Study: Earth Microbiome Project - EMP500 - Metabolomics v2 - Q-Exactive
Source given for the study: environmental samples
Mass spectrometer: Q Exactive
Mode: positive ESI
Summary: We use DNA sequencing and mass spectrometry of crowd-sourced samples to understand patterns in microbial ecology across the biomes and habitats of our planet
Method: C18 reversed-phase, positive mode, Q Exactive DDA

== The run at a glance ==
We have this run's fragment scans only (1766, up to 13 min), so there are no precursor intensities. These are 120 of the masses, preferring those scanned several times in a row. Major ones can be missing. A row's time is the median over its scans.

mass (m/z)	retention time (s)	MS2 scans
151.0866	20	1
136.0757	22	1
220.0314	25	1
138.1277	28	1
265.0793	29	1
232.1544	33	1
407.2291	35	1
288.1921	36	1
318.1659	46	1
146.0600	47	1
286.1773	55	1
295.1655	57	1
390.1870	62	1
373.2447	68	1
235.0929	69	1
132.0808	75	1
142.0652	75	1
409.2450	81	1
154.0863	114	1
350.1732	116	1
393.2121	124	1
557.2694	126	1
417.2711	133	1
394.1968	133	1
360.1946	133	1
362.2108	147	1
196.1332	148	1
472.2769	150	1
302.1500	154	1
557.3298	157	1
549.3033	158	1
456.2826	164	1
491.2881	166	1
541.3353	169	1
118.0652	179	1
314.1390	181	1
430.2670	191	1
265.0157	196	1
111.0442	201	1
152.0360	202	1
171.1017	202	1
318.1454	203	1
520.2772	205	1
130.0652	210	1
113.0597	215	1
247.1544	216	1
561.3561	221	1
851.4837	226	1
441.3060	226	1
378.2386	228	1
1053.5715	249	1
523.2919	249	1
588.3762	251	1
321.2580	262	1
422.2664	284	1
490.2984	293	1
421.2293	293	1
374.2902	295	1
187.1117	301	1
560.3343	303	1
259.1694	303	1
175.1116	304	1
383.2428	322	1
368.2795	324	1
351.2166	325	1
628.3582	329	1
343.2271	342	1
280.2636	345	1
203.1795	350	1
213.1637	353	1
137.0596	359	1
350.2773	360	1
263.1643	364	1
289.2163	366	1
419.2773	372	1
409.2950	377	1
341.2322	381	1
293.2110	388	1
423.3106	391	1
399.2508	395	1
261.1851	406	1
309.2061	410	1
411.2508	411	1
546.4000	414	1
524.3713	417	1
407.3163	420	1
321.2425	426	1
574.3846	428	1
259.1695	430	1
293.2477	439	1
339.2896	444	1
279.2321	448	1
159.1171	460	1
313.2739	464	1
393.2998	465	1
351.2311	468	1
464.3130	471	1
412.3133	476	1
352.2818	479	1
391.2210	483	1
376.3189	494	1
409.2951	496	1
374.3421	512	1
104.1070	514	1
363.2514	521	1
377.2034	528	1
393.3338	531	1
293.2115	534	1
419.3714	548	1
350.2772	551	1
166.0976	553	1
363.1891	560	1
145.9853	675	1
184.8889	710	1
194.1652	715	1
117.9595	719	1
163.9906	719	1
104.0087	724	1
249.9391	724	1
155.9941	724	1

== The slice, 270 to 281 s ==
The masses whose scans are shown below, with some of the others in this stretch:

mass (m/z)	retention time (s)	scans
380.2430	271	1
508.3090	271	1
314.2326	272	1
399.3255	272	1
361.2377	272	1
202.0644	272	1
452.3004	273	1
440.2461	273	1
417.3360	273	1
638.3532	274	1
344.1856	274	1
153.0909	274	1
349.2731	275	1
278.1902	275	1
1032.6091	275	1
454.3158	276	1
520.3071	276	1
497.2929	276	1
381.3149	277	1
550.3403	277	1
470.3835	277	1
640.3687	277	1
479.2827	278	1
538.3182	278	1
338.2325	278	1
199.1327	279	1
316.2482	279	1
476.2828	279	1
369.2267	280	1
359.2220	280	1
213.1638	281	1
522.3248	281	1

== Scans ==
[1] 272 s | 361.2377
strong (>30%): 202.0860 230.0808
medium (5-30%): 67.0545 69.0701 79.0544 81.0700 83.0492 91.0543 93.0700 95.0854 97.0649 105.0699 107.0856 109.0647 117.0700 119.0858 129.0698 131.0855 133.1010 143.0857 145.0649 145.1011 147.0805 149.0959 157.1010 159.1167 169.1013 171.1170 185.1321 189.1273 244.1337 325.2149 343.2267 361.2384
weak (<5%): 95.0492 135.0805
C22H33O4+; most likely C22H32O4 as [M+H]+. No structure assigned.

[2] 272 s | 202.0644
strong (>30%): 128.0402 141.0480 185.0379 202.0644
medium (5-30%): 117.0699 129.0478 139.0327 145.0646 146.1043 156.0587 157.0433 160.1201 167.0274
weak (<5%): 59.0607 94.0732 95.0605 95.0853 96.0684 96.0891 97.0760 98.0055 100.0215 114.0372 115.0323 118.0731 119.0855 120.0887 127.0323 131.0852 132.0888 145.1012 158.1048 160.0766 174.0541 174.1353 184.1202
Tentatively Ovothiol A, Cn1cnc(S)c1CC(N)C(=O)O (C7H11N3O2S, [M+H]+).
Structure candidates for C7H11N3O2S [M+H]+, most likely first: Ovothiol A, Cn1cnc(S)c1CC(N)C(=O)O 0.52; Cn1cnc(CC(N)C(=O)O)c1S 0.09; Cn1c(CC(N)C(=O)O)c[nH]c1=S 0.05; other 0.34
Fragment ions: 59.0607 C2H7N2+; 100.0215 C4H6NS+; 114.0372 C5H8NS+ loss of C2H4N2O2; 127.0323 C5H7N2S+ loss of C2H5NO2; 129.0478 C5H9N2S+ loss of C2H3NO2; 139.0327 C6H7N2S+ loss of CH5NO2; 141.0480 C6H9N2S+ loss of CH3NO2; 156.0587 C6H10N3S+ loss of CH2O2; 157.0433 C6H9N2OS+ loss of CH3NO; 167.0274 C7H7N2OS+ loss of H2O + NH3; 185.0379 C7H9N2O2S+ loss of NH3; 202.0644 C7H12N3O2S+ precursor

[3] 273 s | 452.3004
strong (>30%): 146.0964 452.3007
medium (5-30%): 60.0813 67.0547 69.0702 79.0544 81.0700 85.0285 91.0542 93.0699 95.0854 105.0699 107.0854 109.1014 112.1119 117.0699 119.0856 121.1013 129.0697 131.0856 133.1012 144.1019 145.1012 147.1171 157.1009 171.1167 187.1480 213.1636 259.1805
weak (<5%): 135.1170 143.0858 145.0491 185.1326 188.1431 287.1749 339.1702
CAR 18:4;O2, C25H41NO6, [M+H]+; acylcarnitine by its class-specific fragments. The places of the oxygens and of any double bond are not determined.
Fragment ions: 60.0813 C3H10N+; 67.0547 C5H7+; 69.0702 C5H9+; 79.0544 C6H7+; 81.0700 C6H9+; 85.0285 C4H5O2+; 91.0542 C7H7+; 93.0699 C7H9+; 95.0854 C7H11+; 105.0699 C8H9+; 107.0854 C8H11+; 109.1014 C8H13+; 112.1119 C7H14N+; 117.0699 C9H9+; 119.0856 C9H11+; 121.1013 C9H13+; 129.0697 C10H9+; 131.0856 C10H11+; 133.1012 C10H13+; 135.1170 C10H15+; 143.0858 C11H11+; 144.1019 C7H14NO2+; 145.0491 C6H9O4+; 145.1012 C11H13+; 146.0964 C10H12N+; 147.1171 C11H15+; 157.1009 C12H13+; 171.1167 C13H15+; 185.1326 C14H17+; 187.1480 C14H19+; 188.1431 C13H18N+; 213.1636 C16H21+; 452.3007 C25H42NO6+ precursor

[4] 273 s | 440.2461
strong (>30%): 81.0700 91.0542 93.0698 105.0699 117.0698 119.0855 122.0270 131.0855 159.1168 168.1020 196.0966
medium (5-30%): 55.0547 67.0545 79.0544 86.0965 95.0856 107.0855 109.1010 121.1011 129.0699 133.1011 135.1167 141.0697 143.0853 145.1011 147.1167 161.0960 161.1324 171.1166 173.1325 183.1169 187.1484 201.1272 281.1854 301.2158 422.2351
C23H38NO5S+; most likely C23H37NO5S as [M+H]+. No structure assigned.
Fragment ions: 55.0547 C4H7+; 67.0545 C5H7+; 79.0544 C6H7+; 81.0700 C6H9+; 86.0965 C5H12N+; 91.0542 C7H7+; 93.0698 C7H9+; 95.0856 C7H11+; 105.0699 C8H9+; 107.0855 C8H11+; 109.1010 C8H13+; 117.0698 C9H9+; 119.0855 C9H11+; 121.1011 C9H13+; 122.0270 C3H8NO2S+; 129.0699 C10H9+; 131.0855 C10H11+; 133.1011 C10H13+; 135.1167 C10H15+; 141.0697 C11H9+; 143.0853 C11H11+; 145.1011 C11H13+; 147.1167 C11H15+; 159.1168 C12H15+; 161.0960 C11H13O+; 161.1324 C12H17+; 168.1020 C9H14NO2+; 171.1166 C13H15+; 173.1325 C13H17+; 183.1169 C14H15+; 187.1484 C14H19+; 196.0966 C10H14NO3+; 201.1272 C14H17O+; 301.2158 C20H29O2+; 422.2351 C23H36NO4S+ loss of H2O

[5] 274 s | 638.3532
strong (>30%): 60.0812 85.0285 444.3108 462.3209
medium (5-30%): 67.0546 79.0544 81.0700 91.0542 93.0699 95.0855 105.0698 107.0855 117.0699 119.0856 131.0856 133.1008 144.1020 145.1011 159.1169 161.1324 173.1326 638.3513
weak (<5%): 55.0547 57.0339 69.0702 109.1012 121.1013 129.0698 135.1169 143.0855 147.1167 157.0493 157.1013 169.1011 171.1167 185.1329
C33H52NO11+; most likely C33H51NO11 as [M+H]+. No structure assigned.
Fragment ions: 57.0339 C3H5O+; 60.0812 C3H10N+; 67.0546 C5H7+; 79.0544 C6H7+; 81.0700 C6H9+; 85.0285 C4H5O2+; 91.0542 C7H7+; 93.0699 C7H9+; 95.0855 C7H11+; 105.0698 C8H9+; 107.0855 C8H11+; 117.0699 C9H9+; 119.0856 C9H11+; 121.1013 C9H13+; 131.0856 C10H11+; 133.1008 C10H13+; 144.1020 C7H14NO2+; 145.1011 C11H13+; 147.1167 C11H15+; 157.1013 C12H13+; 159.1169 C12H15+; 161.1324 C12H17+; 171.1167 C13H15+; 173.1326 C13H17+; 444.3108 C27H42NO4+; 462.3209 C27H44NO5+; 638.3513 C33H52NO11+ precursor

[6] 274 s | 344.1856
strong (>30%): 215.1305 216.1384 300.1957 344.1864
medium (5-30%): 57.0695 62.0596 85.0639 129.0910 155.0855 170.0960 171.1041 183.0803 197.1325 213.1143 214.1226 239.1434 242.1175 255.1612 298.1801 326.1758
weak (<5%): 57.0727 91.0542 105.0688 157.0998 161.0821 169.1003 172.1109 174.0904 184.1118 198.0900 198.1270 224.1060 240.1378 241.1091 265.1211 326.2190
Composition C20H26NO4+; not identified further.
Fragment ions: 57.0695 C4H9+; 62.0596 C2H8NO+; 85.0639 C5H9O+; 129.0910 C7H13O2+; 155.0855 C12H11+; 170.0960 C12H12N+; 171.1041 C12H13N+•; 183.0803 C13H11O+; 184.1118 C13H14N+; 197.1325 C15H17+; 198.1270 C14H16N+; 214.1226 C14H16NO+; 215.1305 C14H17NO+•; 216.1384 C14H18NO+; 239.1434 C17H19O+; 242.1175 C15H16NO2+; 298.1801 C19H24NO2+ loss of CH2O2; 300.1957 C19H26NO2+ loss of CO2; 326.1758 C20H24NO3+ loss of H2O; 344.1864 C20H26NO4+ precursor

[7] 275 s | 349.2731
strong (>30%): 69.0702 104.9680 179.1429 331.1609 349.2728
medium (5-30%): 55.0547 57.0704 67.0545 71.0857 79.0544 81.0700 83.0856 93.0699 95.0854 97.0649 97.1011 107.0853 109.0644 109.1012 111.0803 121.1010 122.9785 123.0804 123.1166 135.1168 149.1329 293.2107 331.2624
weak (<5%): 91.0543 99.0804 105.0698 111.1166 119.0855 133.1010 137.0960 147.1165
Ion formula probably C22H37O3+.
Fragment ions: 55.0547 C4H7+; 57.0704 C4H9+; 67.0545 C5H7+; 69.0702 C5H9+; 71.0857 C5H11+; 79.0544 C6H7+; 81.0700 C6H9+; 83.0856 C6H11+; 91.0543 C7H7+; 93.0699 C7H9+; 95.0854 C7H11+; 97.0649 C6H9O+; 97.1011 C7H13+; 99.0804 C6H11O+; 105.0698 C8H9+; 107.0853 C8H11+; 109.0644 C7H9O+; 109.1012 C8H13+; 111.0803 C7H11O+; 111.1166 C8H15+; 119.0855 C9H11+; 121.1010 C9H13+; 123.0804 C8H11O+; 123.1166 C9H15+; 133.1010 C10H13+; 135.1168 C10H15+; 137.0960 C9H13O+; 147.1165 C11H15+; 149.1329 C11H17+; 179.1429 C12H19O+; 293.2107 C18H29O3+ loss of C4H8; 331.2624 C22H35O2+ loss of H2O; 349.2728 C22H37O3+ precursor

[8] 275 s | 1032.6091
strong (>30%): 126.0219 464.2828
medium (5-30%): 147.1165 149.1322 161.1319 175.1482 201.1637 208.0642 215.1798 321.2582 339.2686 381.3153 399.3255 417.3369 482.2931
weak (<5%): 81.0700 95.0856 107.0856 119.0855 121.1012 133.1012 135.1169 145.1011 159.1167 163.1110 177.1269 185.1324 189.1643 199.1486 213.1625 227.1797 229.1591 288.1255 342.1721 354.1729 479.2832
Fragments with one fitting formula: 149.1322 C11H17+, 147.1165 C11H15+. Formula: undetermined. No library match.

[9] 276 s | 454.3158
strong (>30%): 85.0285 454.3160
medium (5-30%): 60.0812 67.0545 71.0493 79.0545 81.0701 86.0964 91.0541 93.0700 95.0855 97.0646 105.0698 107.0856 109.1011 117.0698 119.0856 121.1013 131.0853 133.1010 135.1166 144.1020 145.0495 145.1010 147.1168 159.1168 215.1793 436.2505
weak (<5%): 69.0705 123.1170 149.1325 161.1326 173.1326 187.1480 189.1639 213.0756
CAR 18:3;O2, C25H43NO6, [M+H]+; acylcarnitine by its class-specific fragments.
Fragment ions: 60.0812 C3H10N+; 67.0545 C5H7+; 69.0705 C5H9+; 71.0493 C4H7O+; 79.0545 C6H7+; 81.0701 C6H9+; 85.0285 C4H5O2+; 86.0964 C5H12N+; 91.0541 C7H7+; 93.0700 C7H9+; 95.0855 C7H11+; 97.0646 C6H9O+; 105.0698 C8H9+; 107.0856 C8H11+; 109.1011 C8H13+; 117.0698 C9H9+; 119.0856 C9H11+; 121.1013 C9H13+; 123.1170 C9H15+; 131.0853 C10H11+; 133.1010 C10H13+; 135.1166 C10H15+; 144.1020 C7H14NO2+; 145.0495 C6H9O4+; 145.1010 C11H13+; 147.1168 C11H15+; 149.1325 C11H17+; 159.1168 C12H15+; 161.1326 C12H17+; 173.1326 C13H17+; 187.1480 C14H19+; 189.1639 C14H21+; 213.0756 C10H13O5+; 215.1793 C16H23+; 454.3160 C25H44NO6+ precursor

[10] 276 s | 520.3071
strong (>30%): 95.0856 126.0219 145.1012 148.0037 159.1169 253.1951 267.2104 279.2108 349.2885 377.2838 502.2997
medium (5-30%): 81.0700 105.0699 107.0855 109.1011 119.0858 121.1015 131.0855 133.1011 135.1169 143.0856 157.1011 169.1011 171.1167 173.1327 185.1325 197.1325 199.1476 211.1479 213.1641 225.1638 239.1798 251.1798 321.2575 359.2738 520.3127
Ion formula probably C29H46NO5S+. Another ion of the same compound would help confirm this.
Fragment ions: 81.0700 C6H9+; 95.0856 C7H11+; 105.0699 C8H9+; 107.0855 C8H11+; 109.1011 C8H13+; 119.0858 C9H11+; 121.1015 C9H13+; 126.0219 C2H8NO3S+; 131.0855 C10H11+; 133.1011 C10H13+; 135.1169 C10H15+; 143.0856 C11H11+; 145.1012 C11H13+; 157.1011 C12H13+; 159.1169 C12H15+; 169.1011 C13H13+; 171.1167 C13H15+; 173.1327 C13H17+; 185.1325 C14H17+; 197.1325 C15H17+; 199.1476 C15H19+; 211.1479 C16H19+; 213.1641 C16H21+; 225.1638 C17H21+; 239.1798 C18H23+; 251.1798 C19H23+; 253.1951 C19H25+; 267.2104 C20H27+; 279.2108 C21H27+; 321.2575 C24H33+; 349.2885 C26H37+; 359.2738 C27H35+; 377.2838 C27H37O+; 502.2997 C29H44NO4S+ loss of H2O; 520.3127 C29H46NO5S+ precursor

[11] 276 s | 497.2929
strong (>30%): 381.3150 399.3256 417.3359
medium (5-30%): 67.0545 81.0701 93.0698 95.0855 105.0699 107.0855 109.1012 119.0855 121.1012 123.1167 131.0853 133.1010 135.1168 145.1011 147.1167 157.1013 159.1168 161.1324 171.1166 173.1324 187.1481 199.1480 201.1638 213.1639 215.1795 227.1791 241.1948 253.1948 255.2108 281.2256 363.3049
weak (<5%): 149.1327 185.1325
Composition C27H45O6S+; not identified further. Likely class: Steroids and steroid derivatives.
Fragment ions: 67.0545 C5H7+; 81.0701 C6H9+; 93.0698 C7H9+; 95.0855 C7H11+; 105.0699 C8H9+; 107.0855 C8H11+; 109.1012 C8H13+; 119.0855 C9H11+; 121.1012 C9H13+; 123.1167 C9H15+; 131.0853 C10H11+; 133.1010 C10H13+; 135.1168 C10H15+; 145.1011 C11H13+; 147.1167 C11H15+; 149.1327 C11H17+; 157.1013 C12H13+; 159.1168 C12H15+; 161.1324 C12H17+; 171.1166 C13H15+; 173.1324 C13H17+; 185.1325 C14H17+; 187.1481 C14H19+; 199.1480 C15H19+; 201.1638 C15H21+; 213.1639 C16H21+; 215.1795 C16H23+; 227.1791 C17H23+; 241.1948 C18H25+; 253.1948 C19H25+; 255.2108 C19H27+; 281.2256 C21H29+; 399.3256 C27H43O2+ loss of H2O4S; 417.3359 C27H45O3+ loss of SO3

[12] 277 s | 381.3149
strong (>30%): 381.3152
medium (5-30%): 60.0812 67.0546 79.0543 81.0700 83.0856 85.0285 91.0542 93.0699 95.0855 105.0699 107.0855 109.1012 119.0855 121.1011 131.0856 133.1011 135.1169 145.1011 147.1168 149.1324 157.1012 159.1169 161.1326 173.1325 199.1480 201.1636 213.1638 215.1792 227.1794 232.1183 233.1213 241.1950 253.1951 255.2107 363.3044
Ion formula probably C27H41O+. May be an in-source fragment.
Fragment ions: 67.0546 C5H7+; 79.0543 C6H7+; 81.0700 C6H9+; 83.0856 C6H11+; 91.0542 C7H7+; 93.0699 C7H9+; 95.0855 C7H11+; 105.0699 C8H9+; 107.0855 C8H11+; 109.1012 C8H13+; 119.0855 C9H11+; 121.1011 C9H13+; 131.0856 C10H11+; 133.1011 C10H13+; 135.1169 C10H15+; 145.1011 C11H13+; 147.1168 C11H15+; 149.1324 C11H17+; 157.1012 C12H13+; 159.1169 C12H15+; 161.1326 C12H17+; 173.1325 C13H17+; 199.1480 C15H19+; 201.1636 C15H21+; 213.1638 C16H21+; 215.1792 C16H23+; 227.1794 C17H23+; 241.1950 C18H25+; 253.1951 C19H25+; 255.2107 C19H27+; 363.3044 C27H39+ loss of H2O; 381.3152 C27H41O+ precursor

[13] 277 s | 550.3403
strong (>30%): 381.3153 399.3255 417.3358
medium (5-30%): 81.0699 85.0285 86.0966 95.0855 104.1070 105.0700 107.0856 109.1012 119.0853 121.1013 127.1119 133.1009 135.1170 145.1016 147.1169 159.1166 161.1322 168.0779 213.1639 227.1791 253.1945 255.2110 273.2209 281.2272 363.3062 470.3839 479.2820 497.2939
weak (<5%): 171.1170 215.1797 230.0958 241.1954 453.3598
C27H52NO8S+; most likely C27H48O8S as [M+NH4]+. No structure assigned.

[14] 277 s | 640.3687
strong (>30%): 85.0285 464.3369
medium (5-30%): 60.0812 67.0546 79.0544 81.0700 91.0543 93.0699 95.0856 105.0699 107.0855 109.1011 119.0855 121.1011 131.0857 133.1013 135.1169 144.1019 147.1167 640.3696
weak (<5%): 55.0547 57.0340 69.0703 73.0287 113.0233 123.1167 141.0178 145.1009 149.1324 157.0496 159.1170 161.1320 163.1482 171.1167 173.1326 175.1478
C33H54NO11+; most likely C33H53NO11 as [M+H]+. No structure assigned.
Structure candidates for C33H53NO11 [M+H]+, most likely first: C[N+](C)(C)CC(CC(=O)[O-])OC(=O)CCCC=CCC=CCC=CCC=CCCCCCOC1OC(C(=O)O)C(O)C(O)C1O (in silico) 0.14; other 0.86
Fragment ions: 60.0812 C3H10N+; 67.0546 C5H7+; 69.0703 C5H9+; 79.0544 C6H7+; 81.0700 C6H9+; 85.0285 C4H5O2+; 91.0543 C7H7+; 93.0699 C7H9+; 95.0856 C7H11+; 105.0699 C8H9+; 107.0855 C8H11+; 109.1011 C8H13+; 119.0855 C9H11+; 121.1011 C9H13+; 131.0857 C10H11+; 133.1013 C10H13+; 135.1169 C10H15+; 144.1019 C7H14NO2+; 147.1167 C11H15+; 157.0496 C7H9O4+; 161.1320 C12H17+; 175.1478 C13H19+; 464.3369 C27H46NO5+; 640.3696 C33H54NO11+ precursor

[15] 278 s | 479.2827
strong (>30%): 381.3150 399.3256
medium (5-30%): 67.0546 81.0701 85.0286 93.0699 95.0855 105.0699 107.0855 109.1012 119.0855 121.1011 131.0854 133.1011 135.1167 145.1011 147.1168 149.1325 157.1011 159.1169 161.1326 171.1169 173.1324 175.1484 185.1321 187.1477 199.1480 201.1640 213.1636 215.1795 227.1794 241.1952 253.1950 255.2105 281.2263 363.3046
C27H43O5S+; most likely C27H46O7S as [M+H-2H2O]+. No structure assigned.
Fragment ions: 67.0546 C5H7+; 81.0701 C6H9+; 85.0286 C4H5O2+; 93.0699 C7H9+; 95.0855 C7H11+; 105.0699 C8H9+; 107.0855 C8H11+; 109.1012 C8H13+; 119.0855 C9H11+; 121.1011 C9H13+; 131.0854 C10H11+; 133.1011 C10H13+; 135.1167 C10H15+; 145.1011 C11H13+; 147.1168 C11H15+; 149.1325 C11H17+; 157.1011 C12H13+; 159.1169 C12H15+; 161.1326 C12H17+; 171.1169 C13H15+; 173.1324 C13H17+; 175.1484 C13H19+; 185.1321 C14H17+; 187.1477 C14H19+; 199.1480 C15H19+; 201.1640 C15H21+; 213.1636 C16H21+; 215.1795 C16H23+; 227.1794 C17H23+; 241.1952 C18H25+; 253.1950 C19H25+; 255.2105 C19H27+; 281.2263 C21H29+; 381.3150 C27H41O+ loss of H2O4S; 399.3256 C27H43O2+ loss of SO3

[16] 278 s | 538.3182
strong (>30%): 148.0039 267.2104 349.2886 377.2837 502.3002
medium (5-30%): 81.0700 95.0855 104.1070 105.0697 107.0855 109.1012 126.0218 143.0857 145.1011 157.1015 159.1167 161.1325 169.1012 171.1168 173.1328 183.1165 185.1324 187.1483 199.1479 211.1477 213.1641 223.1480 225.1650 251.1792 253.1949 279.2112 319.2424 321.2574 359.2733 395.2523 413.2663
Composition C29H48NO6S+; not identified further. Likely class: Steroids and steroid derivatives.
Fragment ions: 81.0700 C6H9+; 95.0855 C7H11+; 104.1070 C5H14NO+; 105.0697 C8H9+; 107.0855 C8H11+; 109.1012 C8H13+; 126.0218 C2H8NO3S+; 143.0857 C11H11+; 145.1011 C11H13+; 157.1015 C12H13+; 159.1167 C12H15+; 161.1325 C12H17+; 169.1012 C13H13+; 171.1168 C13H15+; 173.1328 C13H17+; 183.1165 C14H15+; 185.1324 C14H17+; 187.1483 C14H19+; 199.1479 C15H19+; 211.1477 C16H19+; 213.1641 C16H21+; 223.1480 C17H19+; 251.1792 C19H23+; 253.1949 C19H25+; 267.2104 C20H27+; 279.2112 C21H27+; 321.2574 C24H33+; 349.2886 C26H37+; 359.2733 C27H35+; 377.2837 C27H37O+; 502.3002 C29H44NO4S+ loss of 2 H2O

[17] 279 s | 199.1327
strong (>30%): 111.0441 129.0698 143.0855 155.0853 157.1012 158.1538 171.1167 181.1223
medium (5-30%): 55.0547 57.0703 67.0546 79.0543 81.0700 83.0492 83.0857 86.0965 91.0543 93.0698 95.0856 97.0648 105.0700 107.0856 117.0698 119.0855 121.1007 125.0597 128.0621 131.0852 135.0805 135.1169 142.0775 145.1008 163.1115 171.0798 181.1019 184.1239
Composition C11H19O3+; not identified further.
Fragment ions: 55.0547 C4H7+; 57.0703 C4H9+; 67.0546 C5H7+; 79.0543 C6H7+; 81.0700 C6H9+; 83.0492 C5H7O+; 83.0857 C6H11+; 91.0543 C7H7+; 93.0698 C7H9+; 95.0856 C7H11+; 97.0648 C6H9O+; 105.0700 C8H9+; 107.0856 C8H11+ loss of C3H8O3; 111.0441 C6H7O2+ loss of C5H12O; 117.0698 C9H9+; 119.0855 C9H11+; 121.1007 C9H13+ loss of C2H6O3; 125.0597 C7H9O2+ loss of C4H10O; 129.0698 C10H9+; 131.0852 C10H11+; 135.0805 C9H11O+; 135.1169 C10H15+ loss of CH2O2 + H2O; 145.1008 C11H13+ loss of 3 H2O; 163.1115 C11H15O+ loss of 2 H2O; 181.1223 C11H17O2+ loss of H2O

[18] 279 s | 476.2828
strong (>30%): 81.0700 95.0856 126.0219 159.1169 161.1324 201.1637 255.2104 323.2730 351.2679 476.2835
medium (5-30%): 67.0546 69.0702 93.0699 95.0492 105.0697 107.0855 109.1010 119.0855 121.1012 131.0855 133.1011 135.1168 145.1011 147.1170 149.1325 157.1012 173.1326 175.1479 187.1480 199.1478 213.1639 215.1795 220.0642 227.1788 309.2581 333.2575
C27H42NO4S+; most likely C27H45NO6S as [M+H-2H2O]+. No structure assigned.
Structure candidates for C27H45NO6S [M+H-2H2O]+, most likely first: CC(C1CC1C(=O)NCCS(=O)(=O)O)C1CCC2C3C(O)CC4CC(O)CCC4(C)C3CCC12C 0.45; CC(C=CCC(=O)NCCS(=O)(=O)O)C1CCC2C3C(O)CC4CC(O)CCC4(C)C3CCC12C (in silico) 0.04; other 0.51
Fragment ions: 67.0546 C5H7+; 69.0702 C5H9+; 81.0700 C6H9+; 93.0699 C7H9+; 95.0492 C6H7O+; 95.0856 C7H11+; 105.0697 C8H9+; 107.0855 C8H11+; 109.1010 C8H13+; 119.0855 C9H11+; 121.1012 C9H13+; 126.0219 C2H8NO3S+; 131.0855 C10H11+; 133.1011 C10H13+; 135.1168 C10H15+; 145.1011 C11H13+; 147.1170 C11H15+; 149.1325 C11H17+; 157.1012 C12H13+; 159.1169 C12H15+; 161.1324 C12H17+; 173.1326 C13H17+; 175.1479 C13H19+; 187.1480 C14H19+; 199.1478 C15H19+; 201.1637 C15H21+; 213.1639 C16H21+; 215.1795 C16H23+; 220.0642 C8H14NO4S+; 227.1788 C17H23+; 255.2104 C19H27+; 309.2581 C23H33+; 323.2730 C24H35+; 333.2575 C25H33+; 351.2679 C25H35O+; 476.2835 C27H42NO4S+ precursor

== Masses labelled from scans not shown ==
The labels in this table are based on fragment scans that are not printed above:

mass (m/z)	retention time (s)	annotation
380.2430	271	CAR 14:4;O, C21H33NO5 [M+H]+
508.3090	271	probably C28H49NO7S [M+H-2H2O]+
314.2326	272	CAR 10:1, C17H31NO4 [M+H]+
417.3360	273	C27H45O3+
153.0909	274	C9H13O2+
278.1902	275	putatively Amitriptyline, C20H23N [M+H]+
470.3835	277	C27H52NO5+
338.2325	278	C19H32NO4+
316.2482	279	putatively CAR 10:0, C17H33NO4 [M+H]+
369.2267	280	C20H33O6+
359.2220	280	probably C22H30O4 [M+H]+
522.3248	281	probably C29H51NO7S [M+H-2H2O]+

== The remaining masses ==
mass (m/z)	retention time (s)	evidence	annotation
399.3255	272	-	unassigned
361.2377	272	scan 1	probably C22H32O4 [M+H]+
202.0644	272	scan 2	tentatively Ovothiol A, C7H11N3O2S [M+H]+
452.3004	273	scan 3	CAR 18:4;O2, C25H41NO6 [M+H]+
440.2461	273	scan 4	probably C23H37NO5S [M+H]+
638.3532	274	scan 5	probably C33H51NO11 [M+H]+
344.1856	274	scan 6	C20H26NO4+
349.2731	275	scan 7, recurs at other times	tentatively C22H37O3+ (perhaps background, or a peak's tail)
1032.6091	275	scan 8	unassigned
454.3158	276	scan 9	CAR 18:3;O2, C25H43NO6 [M+H]+
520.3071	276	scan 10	tentatively C29H46NO5S+
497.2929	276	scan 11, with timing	probably [M+H-2H2O]+ of the molecule that gives 550.3403 (C27H48O8S)
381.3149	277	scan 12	tentatively C27H41O+
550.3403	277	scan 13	probably C27H48O8S [M+NH4]+
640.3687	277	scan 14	probably C33H53NO11 [M+H]+
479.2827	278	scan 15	probably C27H46O7S [M+H-2H2O]+
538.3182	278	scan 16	C29H48NO6S+
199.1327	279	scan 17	C11H19O3+
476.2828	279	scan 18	probably C27H45NO6S [M+H-2H2O]+
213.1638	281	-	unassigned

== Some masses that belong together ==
- At 277 s, 2 masses probably come from one molecule, C27H48O8S: 550.3403 [M+NH4]+ and 497.2929 [M+H-2H2O]+.